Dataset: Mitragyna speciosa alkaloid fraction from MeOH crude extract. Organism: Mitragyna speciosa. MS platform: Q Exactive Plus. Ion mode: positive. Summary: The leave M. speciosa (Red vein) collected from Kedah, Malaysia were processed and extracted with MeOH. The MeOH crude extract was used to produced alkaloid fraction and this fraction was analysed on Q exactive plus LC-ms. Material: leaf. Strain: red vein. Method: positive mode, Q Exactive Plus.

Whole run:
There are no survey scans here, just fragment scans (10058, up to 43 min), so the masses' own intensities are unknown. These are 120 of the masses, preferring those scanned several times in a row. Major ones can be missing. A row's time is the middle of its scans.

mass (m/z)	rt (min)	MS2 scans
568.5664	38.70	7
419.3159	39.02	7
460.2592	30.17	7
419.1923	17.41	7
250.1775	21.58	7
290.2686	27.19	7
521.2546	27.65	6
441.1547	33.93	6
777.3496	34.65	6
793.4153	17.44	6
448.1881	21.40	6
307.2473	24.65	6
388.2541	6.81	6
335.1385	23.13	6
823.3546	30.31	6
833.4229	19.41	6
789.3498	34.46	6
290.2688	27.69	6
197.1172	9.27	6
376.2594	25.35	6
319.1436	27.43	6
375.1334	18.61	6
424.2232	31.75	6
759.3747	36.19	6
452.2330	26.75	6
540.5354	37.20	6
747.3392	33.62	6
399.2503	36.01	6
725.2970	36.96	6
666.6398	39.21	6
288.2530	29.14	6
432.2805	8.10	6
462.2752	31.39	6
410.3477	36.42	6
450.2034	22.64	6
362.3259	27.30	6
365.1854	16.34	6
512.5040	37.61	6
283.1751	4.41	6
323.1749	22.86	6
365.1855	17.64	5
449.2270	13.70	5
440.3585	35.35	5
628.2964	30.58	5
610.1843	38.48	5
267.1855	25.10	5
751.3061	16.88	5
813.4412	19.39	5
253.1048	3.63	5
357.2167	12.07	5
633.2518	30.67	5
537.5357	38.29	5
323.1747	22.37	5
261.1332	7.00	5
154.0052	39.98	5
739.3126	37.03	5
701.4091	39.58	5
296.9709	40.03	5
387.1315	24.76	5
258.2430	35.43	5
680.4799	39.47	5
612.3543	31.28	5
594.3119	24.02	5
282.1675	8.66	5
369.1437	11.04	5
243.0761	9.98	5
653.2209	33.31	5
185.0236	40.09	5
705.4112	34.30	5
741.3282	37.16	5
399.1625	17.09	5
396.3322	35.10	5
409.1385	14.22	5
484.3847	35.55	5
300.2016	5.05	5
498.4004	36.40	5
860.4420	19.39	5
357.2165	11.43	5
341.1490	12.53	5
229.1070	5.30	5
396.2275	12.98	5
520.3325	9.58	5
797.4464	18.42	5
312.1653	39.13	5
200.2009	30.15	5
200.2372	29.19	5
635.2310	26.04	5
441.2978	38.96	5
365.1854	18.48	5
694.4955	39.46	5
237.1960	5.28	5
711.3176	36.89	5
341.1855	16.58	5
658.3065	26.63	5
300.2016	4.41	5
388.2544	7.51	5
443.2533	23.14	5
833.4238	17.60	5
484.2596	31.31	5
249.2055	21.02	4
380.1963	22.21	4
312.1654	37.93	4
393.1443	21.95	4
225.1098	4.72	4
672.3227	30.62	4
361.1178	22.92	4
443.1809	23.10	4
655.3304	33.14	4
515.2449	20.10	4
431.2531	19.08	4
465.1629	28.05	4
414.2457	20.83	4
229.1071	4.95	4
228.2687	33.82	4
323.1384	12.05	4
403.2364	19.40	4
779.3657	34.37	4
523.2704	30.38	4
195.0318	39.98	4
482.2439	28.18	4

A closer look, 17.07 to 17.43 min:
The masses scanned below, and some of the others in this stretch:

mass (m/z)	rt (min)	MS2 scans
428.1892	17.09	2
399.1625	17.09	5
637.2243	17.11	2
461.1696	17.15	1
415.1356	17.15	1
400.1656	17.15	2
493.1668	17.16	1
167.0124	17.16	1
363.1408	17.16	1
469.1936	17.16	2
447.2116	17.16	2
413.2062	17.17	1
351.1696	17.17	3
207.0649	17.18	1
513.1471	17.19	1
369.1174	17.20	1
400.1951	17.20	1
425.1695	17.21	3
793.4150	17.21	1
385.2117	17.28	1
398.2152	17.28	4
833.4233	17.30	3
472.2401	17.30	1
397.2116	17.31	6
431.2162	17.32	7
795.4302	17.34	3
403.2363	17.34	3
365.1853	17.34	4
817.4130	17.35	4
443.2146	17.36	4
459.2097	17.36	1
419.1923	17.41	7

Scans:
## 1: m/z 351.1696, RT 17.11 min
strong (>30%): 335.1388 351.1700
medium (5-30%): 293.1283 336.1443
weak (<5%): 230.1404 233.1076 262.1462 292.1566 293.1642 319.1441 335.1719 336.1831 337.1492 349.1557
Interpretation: Ion formula probably C21H23N2O3+.
Annotated peaks:
351.1700 C21H23N2O3+ (precursor)
335.1388 C20H19N2O3+ (CH4 lost)
293.1642 C19H21N2O+ (C2H2O2 lost)
293.1283 C18H17N2O2+ (C3H6O lost)

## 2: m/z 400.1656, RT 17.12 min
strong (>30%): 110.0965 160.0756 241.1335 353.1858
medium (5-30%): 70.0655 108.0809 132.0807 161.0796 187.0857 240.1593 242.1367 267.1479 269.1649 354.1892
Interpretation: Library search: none. No formula scored well. Fragments with one fitting formula: 132.0807 C9H10N+, 110.0965 C7H12N+, 108.0809 C7H10N+, 70.0655 C4H8N+.

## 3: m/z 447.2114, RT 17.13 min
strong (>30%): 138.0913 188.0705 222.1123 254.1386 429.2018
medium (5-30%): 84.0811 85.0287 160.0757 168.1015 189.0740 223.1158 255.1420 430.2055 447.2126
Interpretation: Likely formula C23H30N2O7 ([M+H]+, ion C23H31N2O7+).
Annotated peaks:
447.2126 C23H31N2O7+ (precursor)
429.2018 C23H29N2O6+ (H2O lost)
254.1386 C13H20NO4+
222.1123 C12H16NO3+
188.0705 C11H10NO2+
168.1015 C9H14NO2+
160.0757 C10H10NO+
138.0913 C8H12NO+
85.0287 C4H5O2+
84.0811 C5H10N+

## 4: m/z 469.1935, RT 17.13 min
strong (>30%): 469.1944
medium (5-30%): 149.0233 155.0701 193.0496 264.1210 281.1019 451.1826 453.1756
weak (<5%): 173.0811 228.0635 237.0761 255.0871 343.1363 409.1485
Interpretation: Likely formula C23H30N2O7 ([M+Na]+, ion C23H30N2NaO7+). Another ion of the same compound would help confirm this.
Annotated peaks:
469.1944 C23H30N2NaO7+ (precursor)
453.1756 C23H28NNaO7+•
451.1826 C23H28N2NaO6+ (H2O lost)
409.1485 C21H24NNaO6+•
281.1019 C14H17O6+
264.1210 C12H19NNaO4+
255.0871 C12H15O6+
237.0761 C12H13O5+
228.0635 C11H11NNaO3+
193.0496 C10H9O4+
173.0811 C8H13O4+
155.0701 C8H11O3+
149.0233 C8H5O3+

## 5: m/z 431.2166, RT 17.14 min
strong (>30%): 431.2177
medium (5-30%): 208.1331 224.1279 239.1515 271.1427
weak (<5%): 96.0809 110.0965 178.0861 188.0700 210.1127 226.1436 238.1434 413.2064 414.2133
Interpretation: Likely formula C23H30N2O6 ([M+H]+, ion C23H31N2O6+).
Annotated peaks:
431.2177 C23H31N2O6+ (precursor)
414.2133 C23H30N2O5+•
413.2064 C23H29N2O5+ (H2O lost)
271.1427 C16H19N2O2+
239.1515 C13H21NO3+•
238.1434 C13H20NO3+
226.1436 C12H20NO3+
224.1279 C12H18NO3+
210.1127 C11H16NO3+
208.1331 C12H18NO2+
188.0700 C11H10NO2+
178.0861 C10H12NO2+
110.0965 C7H12N+
96.0809 C6H10N+

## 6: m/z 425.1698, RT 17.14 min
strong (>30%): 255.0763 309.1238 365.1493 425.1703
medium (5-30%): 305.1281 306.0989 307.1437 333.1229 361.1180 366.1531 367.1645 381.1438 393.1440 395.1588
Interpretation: Likely formula C23H24N2O6 ([M+H]+, ion C23H25N2O6+).
Annotated peaks:
425.1703 C23H25N2O6+ (precursor)
395.1588 C22H23N2O5+ (CH2O lost)
393.1440 C22H21N2O5+ (CH4O lost)
381.1438 C21H21N2O5+ (C2H4O lost)
367.1645 C21H23N2O4+ (C2H2O2 lost)
365.1493 C21H21N2O4+ (C2H4O2 lost)
361.1180 C21H17N2O4+
333.1229 C20H17N2O3+ (C3H8O3 lost)
309.1238 C18H17N2O3+
307.1437 C19H19N2O2+
306.0989 C15H16NO6+
305.1281 C19H17N2O2+
255.0763 C14H11N2O3+

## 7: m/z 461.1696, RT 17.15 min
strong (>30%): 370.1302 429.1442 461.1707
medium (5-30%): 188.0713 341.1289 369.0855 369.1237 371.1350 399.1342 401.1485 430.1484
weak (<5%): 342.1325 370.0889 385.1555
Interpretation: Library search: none. No formula scored well. Precursor loses CH4O to 429.1442, C2H4O2 to 401.1485.

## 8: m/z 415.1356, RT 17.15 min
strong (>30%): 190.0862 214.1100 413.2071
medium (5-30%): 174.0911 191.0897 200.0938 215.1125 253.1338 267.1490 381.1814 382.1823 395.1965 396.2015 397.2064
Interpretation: Ion formula probably C17H28KO9+. Another ion of the same compound would help confirm this. Much of the strong signal is not assigned to this ion.

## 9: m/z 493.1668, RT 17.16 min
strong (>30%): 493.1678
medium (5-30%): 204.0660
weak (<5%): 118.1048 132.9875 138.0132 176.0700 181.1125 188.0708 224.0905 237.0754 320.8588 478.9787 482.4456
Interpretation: Ion formula probably C22H30NaO11+. Another ion of the same compound would help confirm this.

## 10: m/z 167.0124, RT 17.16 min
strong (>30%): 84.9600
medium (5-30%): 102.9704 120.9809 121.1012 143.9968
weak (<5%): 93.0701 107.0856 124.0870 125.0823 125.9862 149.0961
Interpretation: Reads as inorganic or metal-containing ion.

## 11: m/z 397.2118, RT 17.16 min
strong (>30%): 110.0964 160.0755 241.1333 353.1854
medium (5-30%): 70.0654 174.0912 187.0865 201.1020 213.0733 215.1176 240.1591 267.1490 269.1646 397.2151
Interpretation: Composition C23H29N2O4+; not identified further. Possibly formed in the source.
Annotated peaks:
397.2151 C23H29N2O4+ (precursor)
353.1854 C21H25N2O3+ (C2H4O lost)
269.1646 C17H21N2O+
267.1490 C17H19N2O+
241.1333 C15H17N2O+
240.1591 C13H22NO3+
215.1176 C13H15N2O+
201.1020 C12H13N2O+
187.0865 C11H11N2O+
174.0912 C11H12NO+
160.0755 C10H10NO+
110.0964 C7H12N+
70.0654 C4H8N+

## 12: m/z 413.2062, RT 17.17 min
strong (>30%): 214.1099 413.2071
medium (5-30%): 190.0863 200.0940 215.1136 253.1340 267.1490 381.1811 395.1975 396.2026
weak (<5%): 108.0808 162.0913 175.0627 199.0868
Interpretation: Likely formula C23H28N2O5 ([M+H]+, ion C23H29N2O5+). Likely class: Corynanthean-type alkaloids.
Annotated peaks:
413.2071 C23H29N2O5+ (precursor)
396.2026 C23H28N2O4+•
395.1975 C23H27N2O4+ (H2O lost)
381.1811 C22H25N2O4+ (CH4O lost)
267.1490 C17H19N2O+
253.1340 C16H17N2O+
214.1099 C13H14N2O+•
200.0940 C12H12N2O+•
199.0868 C12H11N2O+
190.0863 C11H12NO2+
175.0627 C10H9NO2+•
162.0913 C10H12NO+
108.0808 C7H10N+

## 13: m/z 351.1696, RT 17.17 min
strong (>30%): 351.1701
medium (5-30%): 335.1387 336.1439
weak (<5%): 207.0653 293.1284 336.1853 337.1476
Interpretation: Ion formula probably C21H23N2O3+.
Annotated peaks:
351.1701 C21H23N2O3+ (precursor)
335.1387 C20H19N2O3+ (CH4 lost)

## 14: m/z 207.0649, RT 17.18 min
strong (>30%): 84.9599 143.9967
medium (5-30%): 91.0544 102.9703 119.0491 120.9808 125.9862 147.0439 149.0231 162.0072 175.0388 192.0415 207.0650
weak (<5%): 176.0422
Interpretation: Likely calcium adduct ion: CaC5H15N2O4+.

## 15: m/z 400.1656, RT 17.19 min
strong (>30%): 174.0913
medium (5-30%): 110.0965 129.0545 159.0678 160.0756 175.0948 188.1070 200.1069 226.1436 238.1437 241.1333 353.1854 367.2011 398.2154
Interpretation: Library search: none. Candidate ion formulas, none certain: C24H22N3O3+, score 0.35. Fragments with one fitting formula: 110.0965 C7H12N+.

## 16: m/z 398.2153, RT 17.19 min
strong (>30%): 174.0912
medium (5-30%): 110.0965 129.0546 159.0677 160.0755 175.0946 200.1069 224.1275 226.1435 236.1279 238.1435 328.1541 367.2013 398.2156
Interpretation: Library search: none. Candidate ion formulas, none certain: C20H32NO7+, score 0.26. Fragments with one fitting formula: 110.0965 C7H12N+.

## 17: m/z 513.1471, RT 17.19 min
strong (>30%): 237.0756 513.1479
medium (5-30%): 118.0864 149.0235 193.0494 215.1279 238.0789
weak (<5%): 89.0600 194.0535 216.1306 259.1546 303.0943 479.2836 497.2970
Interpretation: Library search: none. No formula scored well. Fragments with one fitting formula: 118.0864 C5H12NO2+, 89.0600 C4H9O2+.

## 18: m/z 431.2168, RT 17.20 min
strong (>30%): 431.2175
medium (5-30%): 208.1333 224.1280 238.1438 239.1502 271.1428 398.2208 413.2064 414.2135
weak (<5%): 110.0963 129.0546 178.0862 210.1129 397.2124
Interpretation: Likely formula C23H30N2O6 ([M+H]+, ion C23H31N2O6+).
Annotated peaks:
431.2175 C23H31N2O6+ (precursor)
414.2135 C23H30N2O5+•
413.2064 C23H29N2O5+ (H2O lost)
271.1428 C16H19N2O2+
239.1502 C10H23O6+
238.1438 C13H20NO3+
224.1280 C12H18NO3+
210.1129 C11H16NO3+
208.1333 C12H18NO2+
178.0862 C10H12NO2+
129.0546 C6H9O3+
110.0963 C7H12N+

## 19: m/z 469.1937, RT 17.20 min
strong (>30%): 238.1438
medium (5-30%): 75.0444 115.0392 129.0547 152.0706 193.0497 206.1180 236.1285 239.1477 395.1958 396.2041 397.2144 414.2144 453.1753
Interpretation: Likely formula C23H30N2O7 ([M+Na]+, ion C23H30N2NaO7+). Another ion of the same compound would help confirm this.
Annotated peaks:
238.1438 C13H20NO3+
236.1285 C13H18NO3+
206.1180 C12H16NO2+
193.0497 C10H9O4+
152.0706 C8H10NO2+
129.0547 C6H9O3+
115.0392 C5H7O3+
75.0444 C3H7O2+

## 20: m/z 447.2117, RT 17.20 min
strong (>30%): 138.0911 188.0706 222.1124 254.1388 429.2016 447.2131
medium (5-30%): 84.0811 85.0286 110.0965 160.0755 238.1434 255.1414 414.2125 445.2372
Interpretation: Likely formula C23H30N2O7 ([M+H]+, ion C23H31N2O7+).
Annotated peaks:
447.2131 C23H31N2O7+ (precursor)
429.2016 C23H29N2O6+ (H2O lost)
254.1388 C13H20NO4+
238.1434 C13H20NO3+
222.1124 C12H16NO3+
188.0706 C11H10NO2+
160.0755 C10H10NO+
138.0911 C8H12NO+
110.0965 C7H12N+
85.0286 C4H5O2+
84.0811 C5H10N+

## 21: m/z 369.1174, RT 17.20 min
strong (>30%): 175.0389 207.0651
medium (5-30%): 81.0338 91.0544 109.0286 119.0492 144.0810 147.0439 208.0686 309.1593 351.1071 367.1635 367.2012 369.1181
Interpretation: Likely formula C17H20O9 ([M+H]+, ion C17H21O9+). Likely class: Cinnamic acids and derivatives.
Annotated peaks:
369.1181 C17H21O9+ (precursor)
351.1071 C17H19O8+ (H2O lost)
207.0651 C11H11O4+
175.0389 C10H7O3+
147.0439 C9H7O2+
119.0492 C8H7O+
109.0286 C6H5O2+
91.0544 C7H7+
81.0338 C5H5O+

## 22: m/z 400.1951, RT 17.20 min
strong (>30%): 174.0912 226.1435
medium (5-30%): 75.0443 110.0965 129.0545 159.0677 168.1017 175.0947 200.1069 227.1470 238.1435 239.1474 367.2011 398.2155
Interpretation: Likely formula C22H26N2O5 ([M+H]+, ion C22H27N2O5+). What was isolated is the M+1 isotope of that ion.

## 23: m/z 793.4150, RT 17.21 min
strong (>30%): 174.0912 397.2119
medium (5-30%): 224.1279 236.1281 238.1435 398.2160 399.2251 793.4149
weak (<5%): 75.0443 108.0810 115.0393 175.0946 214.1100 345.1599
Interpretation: Ion formula probably C46H57N4O8+.
Annotated peaks:
793.4149 C46H57N4O8+ (precursor)
399.2251 C18H31N4O6+
397.2119 C23H29N2O4+
238.1435 C13H20NO3+
236.1281 C13H18NO3+
224.1279 C12H18NO3+
174.0912 C11H12NO+
108.0810 C7H10N+

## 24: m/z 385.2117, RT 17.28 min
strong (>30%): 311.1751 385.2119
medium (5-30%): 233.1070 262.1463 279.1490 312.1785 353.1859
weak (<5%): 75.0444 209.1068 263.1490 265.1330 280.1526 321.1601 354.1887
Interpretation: Ion formula probably C22H29N2O4+.
Annotated peaks:
385.2119 C22H29N2O4+ (precursor)
353.1859 C21H25N2O3+ (CH4O lost)
321.1601 C20H21N2O2+
311.1751 C19H23N2O2+ (C3H6O2 lost)
279.1490 C18H19N2O+
265.1330 C17H17N2O+
262.1463 C18H18N2+•
209.1068 C14H13N2+
75.0444 C3H7O2+

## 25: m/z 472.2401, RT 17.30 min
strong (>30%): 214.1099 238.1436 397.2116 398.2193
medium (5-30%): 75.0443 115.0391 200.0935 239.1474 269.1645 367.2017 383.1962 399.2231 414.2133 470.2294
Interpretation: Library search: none. No formula scored well. Fragments with one fitting formula: 115.0391 C5H7O3+, 75.0443 C3H7O2+.

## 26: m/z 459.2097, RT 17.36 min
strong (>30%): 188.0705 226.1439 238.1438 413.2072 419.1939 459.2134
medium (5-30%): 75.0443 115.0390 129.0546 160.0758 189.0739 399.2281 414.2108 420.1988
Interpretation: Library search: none. No formula scored well. Fragments with one fitting formula: 115.0390 C5H7O3+, 75.0443 C3H7O2+.

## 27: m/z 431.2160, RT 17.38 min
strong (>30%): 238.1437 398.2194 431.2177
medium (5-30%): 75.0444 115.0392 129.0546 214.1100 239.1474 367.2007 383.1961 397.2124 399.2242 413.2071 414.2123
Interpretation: [M+H]+ of C23H30N2O6; a weak lead is CCC1CN2CCC3(OO)C(=Nc4cccc(OC)c43)C2CC1C(=COC)C(=O)OC or something close to it. Likely class: Corynanthean-type alkaloids.
Annotated peaks:
431.2177 C23H31N2O6+ (precursor)
413.2071 C23H29N2O5+ (H2O lost)
383.1961 C22H27N2O4+ (CH4O2 lost)
367.2007 C22H27N2O3+ (CH2O2 + H2O lost)
238.1437 C13H20NO3+
214.1100 C13H14N2O+•
129.0546 C6H9O3+
115.0392 C5H7O3+
75.0444 C3H7O2+
Chance of each structure for C23H30N2O6 [M+H]+:
17% CCC1CN2CCC3(OO)C(=Nc4cccc(OC)c43)C2CC1C(=COC)C(=O)OC
83% none of these

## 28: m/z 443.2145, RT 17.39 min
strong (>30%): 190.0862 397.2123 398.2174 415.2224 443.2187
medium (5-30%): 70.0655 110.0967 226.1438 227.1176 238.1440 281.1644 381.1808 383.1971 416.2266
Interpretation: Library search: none. No formula scored well. Fragments with one fitting formula: 110.0967 C7H12N+, 70.0655 C4H8N+.

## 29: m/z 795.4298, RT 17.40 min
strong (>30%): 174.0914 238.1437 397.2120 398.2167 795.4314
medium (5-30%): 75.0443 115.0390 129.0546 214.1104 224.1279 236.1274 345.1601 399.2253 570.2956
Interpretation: The ion at 398.2167 would be the monomer if this is a proton-bound dimer. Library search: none. No formula scored well. Fragments with one fitting formula: 115.0390 C5H7O3+, 75.0443 C3H7O2+.

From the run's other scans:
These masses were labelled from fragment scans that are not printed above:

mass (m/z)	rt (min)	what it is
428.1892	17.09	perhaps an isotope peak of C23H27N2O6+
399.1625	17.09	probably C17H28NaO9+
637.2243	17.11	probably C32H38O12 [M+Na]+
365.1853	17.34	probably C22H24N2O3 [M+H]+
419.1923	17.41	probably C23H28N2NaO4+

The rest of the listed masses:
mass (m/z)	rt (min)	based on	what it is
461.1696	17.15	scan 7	unknown
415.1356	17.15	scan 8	tentatively C17H28KO9+ (the spectrum may be mixed)
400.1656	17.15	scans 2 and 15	unknown
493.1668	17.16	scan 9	tentatively C22H30NaO11+
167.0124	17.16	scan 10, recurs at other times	probably an inorganic or metal-containing ion (perhaps background, or a peak's tail)
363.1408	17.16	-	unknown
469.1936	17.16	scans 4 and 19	probably C23H30N2O7 [M+Na]+
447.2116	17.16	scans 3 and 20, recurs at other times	probably C23H30N2O7 [M+H]+ (perhaps background, or a peak's tail)
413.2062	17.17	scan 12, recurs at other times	probably C23H28N2O5 [M+H]+ (perhaps background, or a peak's tail)
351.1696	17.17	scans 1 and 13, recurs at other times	tentatively C21H23N2O3+ (perhaps background, or a peak's tail)
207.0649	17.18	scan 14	probably a calcium adduct ion
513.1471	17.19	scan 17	unknown
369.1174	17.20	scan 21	probably C17H20O9 [M+H]+
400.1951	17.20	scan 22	perhaps an isotope peak of C22H27N2O5+
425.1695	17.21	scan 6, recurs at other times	probably C23H24N2O6 [M+H]+ (perhaps background, or a peak's tail)
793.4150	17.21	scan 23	tentatively C46H57N4O8+
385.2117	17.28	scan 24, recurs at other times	tentatively C22H29N2O4+ (perhaps background, or a peak's tail)
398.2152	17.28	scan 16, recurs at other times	unknown (perhaps background, or a peak's tail)
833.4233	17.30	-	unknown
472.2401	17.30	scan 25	unknown
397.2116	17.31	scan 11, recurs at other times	C23H29N2O4+ (perhaps background, or a peak's tail)
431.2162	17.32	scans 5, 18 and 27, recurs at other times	tentatively CCC1CN2CCC3(OO)C(=Nc4cccc(OC)c43)C2CC1C(=COC)C(=O)OC or an isomer, C23H30N2O6 [M+H]+ (perhaps background, or a peak's tail)
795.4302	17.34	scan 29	unknown
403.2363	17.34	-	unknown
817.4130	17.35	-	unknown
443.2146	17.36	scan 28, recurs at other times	unknown (perhaps background, or a peak's tail)
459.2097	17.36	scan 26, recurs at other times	unknown (perhaps background, or a peak's tail)